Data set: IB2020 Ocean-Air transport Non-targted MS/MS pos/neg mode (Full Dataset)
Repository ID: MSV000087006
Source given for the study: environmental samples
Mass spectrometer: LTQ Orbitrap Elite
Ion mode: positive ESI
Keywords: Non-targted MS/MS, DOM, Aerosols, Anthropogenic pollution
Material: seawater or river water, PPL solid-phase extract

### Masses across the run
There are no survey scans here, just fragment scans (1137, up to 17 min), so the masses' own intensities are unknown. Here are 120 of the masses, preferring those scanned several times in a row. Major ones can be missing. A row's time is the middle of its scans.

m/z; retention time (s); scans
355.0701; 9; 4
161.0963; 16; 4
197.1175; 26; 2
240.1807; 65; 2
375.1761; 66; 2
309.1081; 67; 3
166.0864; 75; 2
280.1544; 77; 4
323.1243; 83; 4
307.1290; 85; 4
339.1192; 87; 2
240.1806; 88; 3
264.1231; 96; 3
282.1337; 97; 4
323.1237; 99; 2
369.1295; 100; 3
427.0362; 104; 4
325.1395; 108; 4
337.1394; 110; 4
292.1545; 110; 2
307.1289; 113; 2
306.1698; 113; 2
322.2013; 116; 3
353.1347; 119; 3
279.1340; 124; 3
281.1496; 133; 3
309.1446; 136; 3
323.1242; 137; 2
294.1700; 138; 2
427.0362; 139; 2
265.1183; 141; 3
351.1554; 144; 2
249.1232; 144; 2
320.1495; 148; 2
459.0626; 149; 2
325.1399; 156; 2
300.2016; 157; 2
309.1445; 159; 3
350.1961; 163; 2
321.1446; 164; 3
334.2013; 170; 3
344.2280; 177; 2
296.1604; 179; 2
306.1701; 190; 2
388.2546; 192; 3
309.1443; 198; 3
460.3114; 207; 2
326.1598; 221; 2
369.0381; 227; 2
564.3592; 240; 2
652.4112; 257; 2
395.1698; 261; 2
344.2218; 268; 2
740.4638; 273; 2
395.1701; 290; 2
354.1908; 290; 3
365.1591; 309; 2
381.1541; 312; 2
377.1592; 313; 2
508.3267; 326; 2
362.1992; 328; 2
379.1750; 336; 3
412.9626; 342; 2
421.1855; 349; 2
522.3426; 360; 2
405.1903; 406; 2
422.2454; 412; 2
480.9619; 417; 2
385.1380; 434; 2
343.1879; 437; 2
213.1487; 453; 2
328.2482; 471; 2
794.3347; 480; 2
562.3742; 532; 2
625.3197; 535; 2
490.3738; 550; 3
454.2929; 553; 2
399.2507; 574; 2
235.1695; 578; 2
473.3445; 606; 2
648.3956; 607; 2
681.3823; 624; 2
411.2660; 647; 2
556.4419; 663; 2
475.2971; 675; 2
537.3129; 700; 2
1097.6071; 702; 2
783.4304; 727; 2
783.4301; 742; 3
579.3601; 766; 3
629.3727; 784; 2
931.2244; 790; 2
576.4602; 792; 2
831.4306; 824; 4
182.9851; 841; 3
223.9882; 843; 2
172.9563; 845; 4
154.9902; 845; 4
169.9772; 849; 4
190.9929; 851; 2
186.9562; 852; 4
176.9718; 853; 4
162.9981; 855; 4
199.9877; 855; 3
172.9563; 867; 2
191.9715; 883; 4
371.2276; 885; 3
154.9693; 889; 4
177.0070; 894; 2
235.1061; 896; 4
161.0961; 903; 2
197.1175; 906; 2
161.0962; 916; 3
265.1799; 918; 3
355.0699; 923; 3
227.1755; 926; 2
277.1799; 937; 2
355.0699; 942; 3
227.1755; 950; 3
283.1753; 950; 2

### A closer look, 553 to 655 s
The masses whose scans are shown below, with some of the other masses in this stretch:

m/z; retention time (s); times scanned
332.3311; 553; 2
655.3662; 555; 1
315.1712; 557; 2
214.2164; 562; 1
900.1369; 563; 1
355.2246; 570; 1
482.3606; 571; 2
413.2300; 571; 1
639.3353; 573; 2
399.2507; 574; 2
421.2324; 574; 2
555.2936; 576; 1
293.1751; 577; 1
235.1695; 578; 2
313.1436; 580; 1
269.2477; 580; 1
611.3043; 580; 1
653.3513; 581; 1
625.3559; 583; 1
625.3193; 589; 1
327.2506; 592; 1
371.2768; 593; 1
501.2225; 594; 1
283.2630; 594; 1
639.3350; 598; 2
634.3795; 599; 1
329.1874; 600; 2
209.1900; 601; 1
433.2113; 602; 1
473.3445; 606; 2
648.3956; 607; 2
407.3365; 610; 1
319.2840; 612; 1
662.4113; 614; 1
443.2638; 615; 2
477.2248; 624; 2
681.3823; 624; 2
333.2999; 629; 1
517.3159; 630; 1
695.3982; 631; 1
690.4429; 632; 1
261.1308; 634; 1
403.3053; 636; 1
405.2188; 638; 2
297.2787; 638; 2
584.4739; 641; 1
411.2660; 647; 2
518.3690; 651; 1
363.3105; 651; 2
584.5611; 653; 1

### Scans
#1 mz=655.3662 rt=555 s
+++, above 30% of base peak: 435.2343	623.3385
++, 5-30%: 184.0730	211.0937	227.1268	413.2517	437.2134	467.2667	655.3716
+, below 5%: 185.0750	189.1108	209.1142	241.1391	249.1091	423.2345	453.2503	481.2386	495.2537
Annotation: Ion C32H56NaO12+, likely [M+Na]+ of C32H56O12; structure open.
Assigned peaks:
- 211.0937: C9H16NaO4+
- 227.1268: C12H19O4+
- 413.2517: C22H37O7+
- 435.2343: C22H36NaO7+
- 437.2134: C21H34NaO8+
- 623.3385: C31H52NaO11+ loss of CH4O
- 655.3716: precursor

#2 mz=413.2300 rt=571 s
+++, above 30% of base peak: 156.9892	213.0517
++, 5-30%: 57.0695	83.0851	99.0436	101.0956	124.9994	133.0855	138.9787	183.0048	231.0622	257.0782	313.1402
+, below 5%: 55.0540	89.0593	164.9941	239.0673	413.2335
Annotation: Ion C18H38O8P+, likely [M+H]+ of C18H37O8P; structure open.
Assigned peaks:
- 57.0695: C4H9+
- 83.0851: C6H11+
- 89.0593: C4H9O2+
- 99.0436: C5H7O2+
- 101.0956: C6H13O+
- 124.9994: C2H6O4P+
- 133.0855: C6H13O3+
- 138.9787: C2H4O5P+
- 156.9892: C2H6O6P+
- 183.0048: C4H8O6P+
- 213.0517: C6H14O6P+
- 231.0622: C6H16O7P+ loss of C12H22O
- 257.0782: C8H18O7P+ loss of C10H20O
- 313.1402: C12H26O7P+ loss of C6H12O
Ranked candidates for C18H37O8P [M+H]+:
- CCCCOCCOP(=O)(OCCOCCCC)OCC(=O)OCCCC (in silico), p=0.17
- something else, p=0.83

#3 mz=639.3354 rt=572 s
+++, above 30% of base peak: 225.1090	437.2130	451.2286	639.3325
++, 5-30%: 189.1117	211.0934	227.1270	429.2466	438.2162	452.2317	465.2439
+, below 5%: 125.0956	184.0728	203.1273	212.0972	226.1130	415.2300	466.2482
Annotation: Ion C31H52NaO12+, likely [M+Na]+ of C31H52O12; structure open.
Assigned peaks:
- 189.1117: C9H17O4+
- 203.1273: C10H19O4+
- 211.0934: C9H16NaO4+
- 225.1090: C10H18NaO4+
- 227.1270: C12H19O4+
- 429.2466: C22H37O8+
- 437.2130: C21H34NaO8+
- 451.2286: C22H36NaO8+ loss of C9H16O4
- 465.2439: C23H38NaO8+ loss of C8H14O4
- 639.3325: precursor

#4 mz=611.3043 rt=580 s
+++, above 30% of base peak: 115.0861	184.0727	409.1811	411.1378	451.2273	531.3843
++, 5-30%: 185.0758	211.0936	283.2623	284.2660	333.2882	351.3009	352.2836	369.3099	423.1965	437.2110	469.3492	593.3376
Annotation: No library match. Formula: undetermined. By mass alone: 115.0861 C5H11N2O+.

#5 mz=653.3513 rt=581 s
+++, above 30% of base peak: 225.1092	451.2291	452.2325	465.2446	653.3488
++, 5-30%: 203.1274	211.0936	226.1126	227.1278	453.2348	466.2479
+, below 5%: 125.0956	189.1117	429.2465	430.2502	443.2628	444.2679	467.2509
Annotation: Ion C32H54NaO12+, likely [M+Na]+ of C32H54O12; structure open.
Assigned peaks:
- 125.0956: C8H13O+
- 203.1274: C10H19O4+
- 211.0936: C9H16NaO4+
- 225.1092: C10H18NaO4+
- 227.1278: C12H19O4+
- 429.2465: C22H37O8+
- 443.2628: C23H39O8+
- 451.2291: C22H36NaO8+
- 465.2446: C23H38NaO8+ loss of C9H16O4
- 653.3488: precursor

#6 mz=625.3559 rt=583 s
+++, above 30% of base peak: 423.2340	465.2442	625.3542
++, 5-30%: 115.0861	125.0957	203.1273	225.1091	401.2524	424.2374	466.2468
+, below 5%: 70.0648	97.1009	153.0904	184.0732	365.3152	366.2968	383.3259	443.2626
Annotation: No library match. Tentative formulas, best first: C29H49N6O9+, score 0.24. By mass alone: 125.0957 C8H13O+, 115.0861 C5H11N2O+.

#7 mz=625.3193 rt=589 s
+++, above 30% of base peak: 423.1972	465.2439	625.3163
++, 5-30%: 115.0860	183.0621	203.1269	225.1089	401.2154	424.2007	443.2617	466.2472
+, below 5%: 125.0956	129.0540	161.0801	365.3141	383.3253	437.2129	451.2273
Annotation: Best ion formula, uncertain: C30H50NaO12+.
Assigned peaks:
- 183.0621: C7H12NaO4+
- 203.1269: C10H19O4+
- 225.1089: C10H18NaO4+
- 401.2154: C20H33O8+
- 423.1972: C20H32NaO8+
- 443.2617: C23H39O8+ loss of C7H11NaO4
- 465.2439: C23H38NaO8+ loss of C7H12O4
- 625.3163: precursor

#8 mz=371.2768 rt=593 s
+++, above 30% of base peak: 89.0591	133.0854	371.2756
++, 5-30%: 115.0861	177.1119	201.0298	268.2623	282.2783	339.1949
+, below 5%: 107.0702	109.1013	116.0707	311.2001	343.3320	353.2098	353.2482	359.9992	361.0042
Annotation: Ion C19H40NaO5+, likely [M+Na]+ of C19H40O5; structure open. Class: Organooxygen compounds. Another ion of the same compound would help confirm this.
Assigned peaks:
- 107.0702: C4H11O3+
- 109.1013: C8H13+
- 371.2756: precursor

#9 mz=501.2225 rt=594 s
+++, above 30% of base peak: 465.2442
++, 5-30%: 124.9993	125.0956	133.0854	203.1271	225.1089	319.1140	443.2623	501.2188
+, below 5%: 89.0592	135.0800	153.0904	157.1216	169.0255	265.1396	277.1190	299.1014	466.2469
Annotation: Ion C23H39ClNaO8+, likely [M+Na]+ of C23H39ClO8; structure open. Class: Carboxylic acids and derivatives.
Assigned peaks:
- 125.0956: C8H13O+
- 133.0854: C6H13O3+
- 203.1271: C10H19O4+
- 225.1089: C10H18NaO4+
- 319.1140: C11H24ClO8+ loss of C12H15Na
- 443.2623: C23H39O8+ loss of ClNa
- 465.2442: C23H38NaO8+ loss of HCl
- 501.2188: precursor
Ranked candidates for C23H39ClO8 [M+Na]+:
- COC(=O)CCCCCCCC(=O)OCC(CCl)OC(=O)CCCCCCCC(=O)OC (in silico), p=0.13
- COC(=O)CCCCCCCC(=O)OCC(Cl)COC(=O)CCCCCCCC(=O)OC (in silico), p=0.04
- something else, p=0.83

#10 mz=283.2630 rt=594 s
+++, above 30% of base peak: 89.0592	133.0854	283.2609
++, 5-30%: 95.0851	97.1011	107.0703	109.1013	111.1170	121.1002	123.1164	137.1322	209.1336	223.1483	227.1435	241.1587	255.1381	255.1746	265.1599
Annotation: Composition C18H35O2+; not identified further. Possibly formed in the source.
Assigned peaks:
- 95.0851: C7H11+ loss of C11H24O2
- 97.1011: C7H13+ loss of C11H22O2
- 109.1013: C8H13+ loss of C10H22O2
- 111.1170: C8H15+ loss of C10H20O2
- 121.1002: C9H13+
- 123.1164: C9H15+ loss of C9H20O2
- 137.1322: C10H17+ loss of C8H18O2
- 283.2609: precursor

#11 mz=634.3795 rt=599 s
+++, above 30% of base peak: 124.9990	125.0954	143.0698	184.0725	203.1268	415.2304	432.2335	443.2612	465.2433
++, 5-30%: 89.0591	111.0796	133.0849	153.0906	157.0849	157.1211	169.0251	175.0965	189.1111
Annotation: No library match. Formula: undetermined. By mass alone: 157.0849 C8H13O3+, 153.0906 C9H13O2+, 143.0698 C7H11O3+, 125.0954 C8H13O+, 111.0796 C7H11O+, 89.0591 C4H9O2+. Commonly read as 89.0591 (polyethylene glycol unit), though other structures fit.

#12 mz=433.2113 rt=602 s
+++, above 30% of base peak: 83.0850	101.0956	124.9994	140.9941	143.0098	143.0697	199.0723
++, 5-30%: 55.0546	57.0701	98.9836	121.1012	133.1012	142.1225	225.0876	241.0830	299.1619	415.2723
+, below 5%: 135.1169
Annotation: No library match. Formula: undetermined. By mass alone: 143.0697 C7H11O3+, 142.1225 C8H16NO+, 101.0956 C6H13O+, 83.0850 C6H11+.

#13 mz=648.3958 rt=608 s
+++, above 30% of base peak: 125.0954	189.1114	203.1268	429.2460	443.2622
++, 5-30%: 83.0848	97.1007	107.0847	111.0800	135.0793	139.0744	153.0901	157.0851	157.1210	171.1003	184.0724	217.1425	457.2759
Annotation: Ion C32H58NO12+, likely [M+NH4]+ of C32H54O12; structure open.
Assigned peaks:
- 83.0848: C6H11+
- 97.1007: C7H13+
- 107.0847: C8H11+
- 111.0800: C7H11O+
- 125.0954: C8H13O+
- 135.0793: C9H11O+
- 139.0744: C8H11O2+
- 153.0901: C9H13O2+
- 157.0851: C8H13O3+
- 157.1210: C9H17O2+
- 171.1003: C9H15O3+
- 189.1114: C9H17O4+
- 203.1268: C10H19O4+
- 217.1425: C11H21O4+
- 429.2460: C22H37O8+
- 443.2622: C23H39O8+

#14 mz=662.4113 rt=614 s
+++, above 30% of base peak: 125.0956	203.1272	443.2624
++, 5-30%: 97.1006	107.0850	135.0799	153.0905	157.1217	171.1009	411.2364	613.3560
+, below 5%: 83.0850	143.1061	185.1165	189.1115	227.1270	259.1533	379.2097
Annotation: Ion C33H60NO12+, likely [M+NH4]+ of C33H56O12; structure open.
Assigned peaks:
- 97.1006: C7H13+
- 107.0850: C8H11+
- 125.0956: C8H13O+
- 135.0799: C9H11O+
- 153.0905: C9H13O2+
- 157.1217: C9H17O2+
- 171.1009: C9H15O3+
- 189.1115: C9H17O4+
- 203.1272: C10H19O4+
- 227.1270: C12H19O4+
- 259.1533: C13H23O5+
- 411.2364: C22H35O7+
- 443.2624: C23H39O8+
- 613.3560: C32H53O11+
Ranked candidates for C33H56O12 [M+NH4]+:
- COC(=O)CCCCCCCC(=O)OCC(COC(=O)CCCCCCCC(=O)OC)OC(=O)CCCCCCCC(=O)OC (in silico), p=0.17
- something else, p=0.83

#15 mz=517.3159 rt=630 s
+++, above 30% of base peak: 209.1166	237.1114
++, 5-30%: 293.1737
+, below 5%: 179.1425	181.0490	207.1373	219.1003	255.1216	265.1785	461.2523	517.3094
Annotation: Ion C30H45O7+, likely [M+H]+ of C30H44O7; structure open.
Assigned peaks:
- 207.1373: C13H19O2+
- 209.1166: C12H17O3+
- 237.1114: C13H17O4+
- 293.1737: C17H25O4+
- 461.2523: C26H37O7+ loss of C4H8
- 517.3094: precursor

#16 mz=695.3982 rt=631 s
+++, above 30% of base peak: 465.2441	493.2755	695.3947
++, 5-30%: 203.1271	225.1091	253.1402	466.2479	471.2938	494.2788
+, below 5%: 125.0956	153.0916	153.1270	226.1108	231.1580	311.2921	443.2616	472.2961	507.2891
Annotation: Ion C35H60NaO12+, likely [M+Na]+ of C35H60O12; structure open. Class: Glycerolipids. Another ion of the same compound would help confirm this.
Assigned peaks:
- 203.1271: C10H19O4+
- 225.1091: C10H18NaO4+
- 253.1402: C12H22NaO4+
- 443.2616: C23H39O8+
- 465.2441: C23H38NaO8+
- 471.2938: C25H43O8+
- 493.2755: C25H42NaO8+
- 695.3947: precursor

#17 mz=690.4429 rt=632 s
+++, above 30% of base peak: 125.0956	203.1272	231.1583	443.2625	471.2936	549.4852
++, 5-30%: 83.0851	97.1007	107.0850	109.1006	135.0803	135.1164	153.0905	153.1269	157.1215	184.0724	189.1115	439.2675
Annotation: Comes out with scan 16, and together they fit one molecule, C35H60O12, as [M+Na]+ there and [M+NH4]+ here. That would make the ion C35H64NO12+.
Assigned peaks:
- 83.0851: C6H11+
- 97.1007: C7H13+
- 107.0850: C8H11+
- 109.1006: C8H13+
- 125.0956: C8H13O+
- 135.0803: C9H11O+
- 135.1164: C10H15+
- 153.0905: C9H13O2+
- 153.1269: C10H17O+
- 157.1215: C9H17O2+
- 189.1115: C9H17O4+
- 203.1272: C10H19O4+
- 231.1583: C12H23O4+
- 439.2675: C24H39O7+
- 443.2625: C23H39O8+
- 471.2936: C25H43O8+

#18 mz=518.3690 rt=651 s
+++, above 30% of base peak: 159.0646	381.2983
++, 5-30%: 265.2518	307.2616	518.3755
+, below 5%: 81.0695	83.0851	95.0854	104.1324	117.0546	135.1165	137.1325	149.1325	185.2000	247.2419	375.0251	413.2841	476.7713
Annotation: Ion C27H52NO8+, likely [M+NH4]+ of C27H48O8; structure open.
Assigned peaks:
- 159.0646: C7H11O4+
- 265.2518: C18H33O+
- 307.2616: C20H35O2+
- 381.2983: C23H41O4+ loss of C4H11NO4
Ranked candidates for C27H48O8 [M+NH4]+:
- 2,3-diacetyloxypropyl 12-acetyloxyoctadecanoate, CCCCCCC(CCCCCCCCCCC(=O)OCC(COC(C)=O)OC(C)=O)OC(C)=O, p=0.45
- 1,3-diacetyloxypropan-2-yl 12-acetyloxyoctadecanoate, CCCCCCC(CCCCCCCCCCC(=O)OC(COC(C)=O)COC(C)=O)OC(C)=O, p=0.07
- CCCCCCCC(CCCCCCCCCC(=O)OCC(COC(C)=O)OC(C)=O)OC(C)=O, p=0.06
- 2,3-diacetyloxypropyl 9-acetyloxyoctadecanoate, CCCCCCCCCC(CCCCCCCC(=O)OCC(COC(C)=O)OC(C)=O)OC(C)=O, p=0.04
- 1,3-diacetyloxypropan-2-yl 10-acetyloxyoctadecanoate, CCCCCCCCC(CCCCCCCCC(=O)OC(COC(C)=O)COC(C)=O)OC(C)=O, p=0.03
- something else, p=0.35

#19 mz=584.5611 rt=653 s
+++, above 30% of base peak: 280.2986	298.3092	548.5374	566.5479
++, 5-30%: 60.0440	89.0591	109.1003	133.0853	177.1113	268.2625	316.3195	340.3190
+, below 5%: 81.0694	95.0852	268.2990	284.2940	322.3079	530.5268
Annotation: Ion C36H74NO4+, likely [M+H]+ of C36H73NO4; structure open. Class: Sphingolipids.
Assigned peaks:
- 60.0440: C2H6NO+
- 81.0694: C6H9+
- 95.0852: C7H11+
- 109.1003: C8H13+
- 268.2625: C17H34NO+
- 268.2990: C18H38N+
- 280.2986: C19H38N+
- 284.2940: C18H38NO+
- 298.3092: C19H40NO+
- 316.3195: C19H42NO2+
- 340.3190: C21H42NO2+
- 530.5268: C36H68NO+ loss of 3 H2O
- 548.5374: C36H70NO2+ loss of 2 H2O
- 566.5479: C36H72NO3+ loss of H2O

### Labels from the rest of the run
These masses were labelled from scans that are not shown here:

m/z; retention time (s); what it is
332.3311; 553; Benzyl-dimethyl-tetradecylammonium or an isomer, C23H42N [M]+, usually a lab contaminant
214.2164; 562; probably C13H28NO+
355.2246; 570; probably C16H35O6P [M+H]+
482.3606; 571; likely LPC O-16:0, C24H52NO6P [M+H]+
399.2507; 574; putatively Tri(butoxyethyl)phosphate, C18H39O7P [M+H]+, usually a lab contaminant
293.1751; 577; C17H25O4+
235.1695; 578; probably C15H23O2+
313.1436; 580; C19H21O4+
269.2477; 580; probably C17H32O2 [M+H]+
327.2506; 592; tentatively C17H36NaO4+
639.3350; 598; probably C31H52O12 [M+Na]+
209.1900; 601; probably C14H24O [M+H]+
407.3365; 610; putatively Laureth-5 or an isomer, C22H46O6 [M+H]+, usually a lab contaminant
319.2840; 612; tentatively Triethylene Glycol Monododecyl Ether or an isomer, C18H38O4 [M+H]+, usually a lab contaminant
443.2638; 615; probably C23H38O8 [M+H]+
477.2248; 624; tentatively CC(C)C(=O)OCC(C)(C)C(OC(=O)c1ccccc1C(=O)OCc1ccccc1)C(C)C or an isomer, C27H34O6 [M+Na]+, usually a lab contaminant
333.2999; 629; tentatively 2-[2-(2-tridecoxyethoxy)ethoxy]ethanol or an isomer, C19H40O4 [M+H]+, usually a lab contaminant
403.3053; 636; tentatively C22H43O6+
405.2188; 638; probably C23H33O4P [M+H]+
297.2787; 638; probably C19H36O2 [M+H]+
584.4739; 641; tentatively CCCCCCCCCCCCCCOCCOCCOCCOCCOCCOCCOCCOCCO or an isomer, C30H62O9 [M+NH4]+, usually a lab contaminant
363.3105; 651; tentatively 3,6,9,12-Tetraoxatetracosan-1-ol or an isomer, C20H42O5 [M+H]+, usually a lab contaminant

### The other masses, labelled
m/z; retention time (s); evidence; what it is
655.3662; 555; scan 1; probably C32H56O12 [M+Na]+
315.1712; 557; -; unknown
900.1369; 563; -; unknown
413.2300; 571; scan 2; probably C18H37O8P [M+H]+
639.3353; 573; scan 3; probably C31H52O12 [M+Na]+
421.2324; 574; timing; probably [M+Na]+ of the molecule that gives 399.2507 (putatively Tri(butoxyethyl)phosphate), usually a lab contaminant
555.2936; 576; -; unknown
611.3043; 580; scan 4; unknown
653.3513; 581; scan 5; probably C32H54O12 [M+Na]+
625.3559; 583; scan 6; unknown
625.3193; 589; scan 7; tentatively C30H50NaO12+
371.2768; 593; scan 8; probably C19H40O5 [M+Na]+
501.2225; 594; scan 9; probably C23H39ClO8 [M+Na]+
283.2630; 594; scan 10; C18H35O2+
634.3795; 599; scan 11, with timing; probably [M+NH4]+ of the molecule that gives 639.3350 (C31H52O12)
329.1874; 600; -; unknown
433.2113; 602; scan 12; unknown
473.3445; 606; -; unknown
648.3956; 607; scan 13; probably C32H54O12 [M+NH4]+
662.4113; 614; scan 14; probably C33H56O12 [M+NH4]+
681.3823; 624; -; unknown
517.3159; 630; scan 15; probably C30H44O7 [M+H]+
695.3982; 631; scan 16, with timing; probably [M+Na]+ of the molecule that gives 690.4429 (C35H60O12)
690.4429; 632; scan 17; probably C35H60O12 [M+NH4]+
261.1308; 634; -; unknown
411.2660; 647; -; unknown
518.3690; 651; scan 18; probably C27H48O8 [M+NH4]+
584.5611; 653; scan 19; probably C36H73NO4 [M+H]+

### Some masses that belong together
- At 574 s, 2 masses probably come from one molecule, putatively Tri(butoxyethyl)phosphate (C18H39O7P), usually a lab contaminant: 399.2507 [M+H]+ and 421.2324 [M+Na]+.
- At 598 s, 2 masses probably come from one molecule, C31H52O12: 639.3350 [M+Na]+ and 634.3795 [M+NH4]+.
- At 632 s, 2 masses probably come from one molecule, C35H60O12: 690.4429 [M+NH4]+ and 695.3982 [M+Na]+.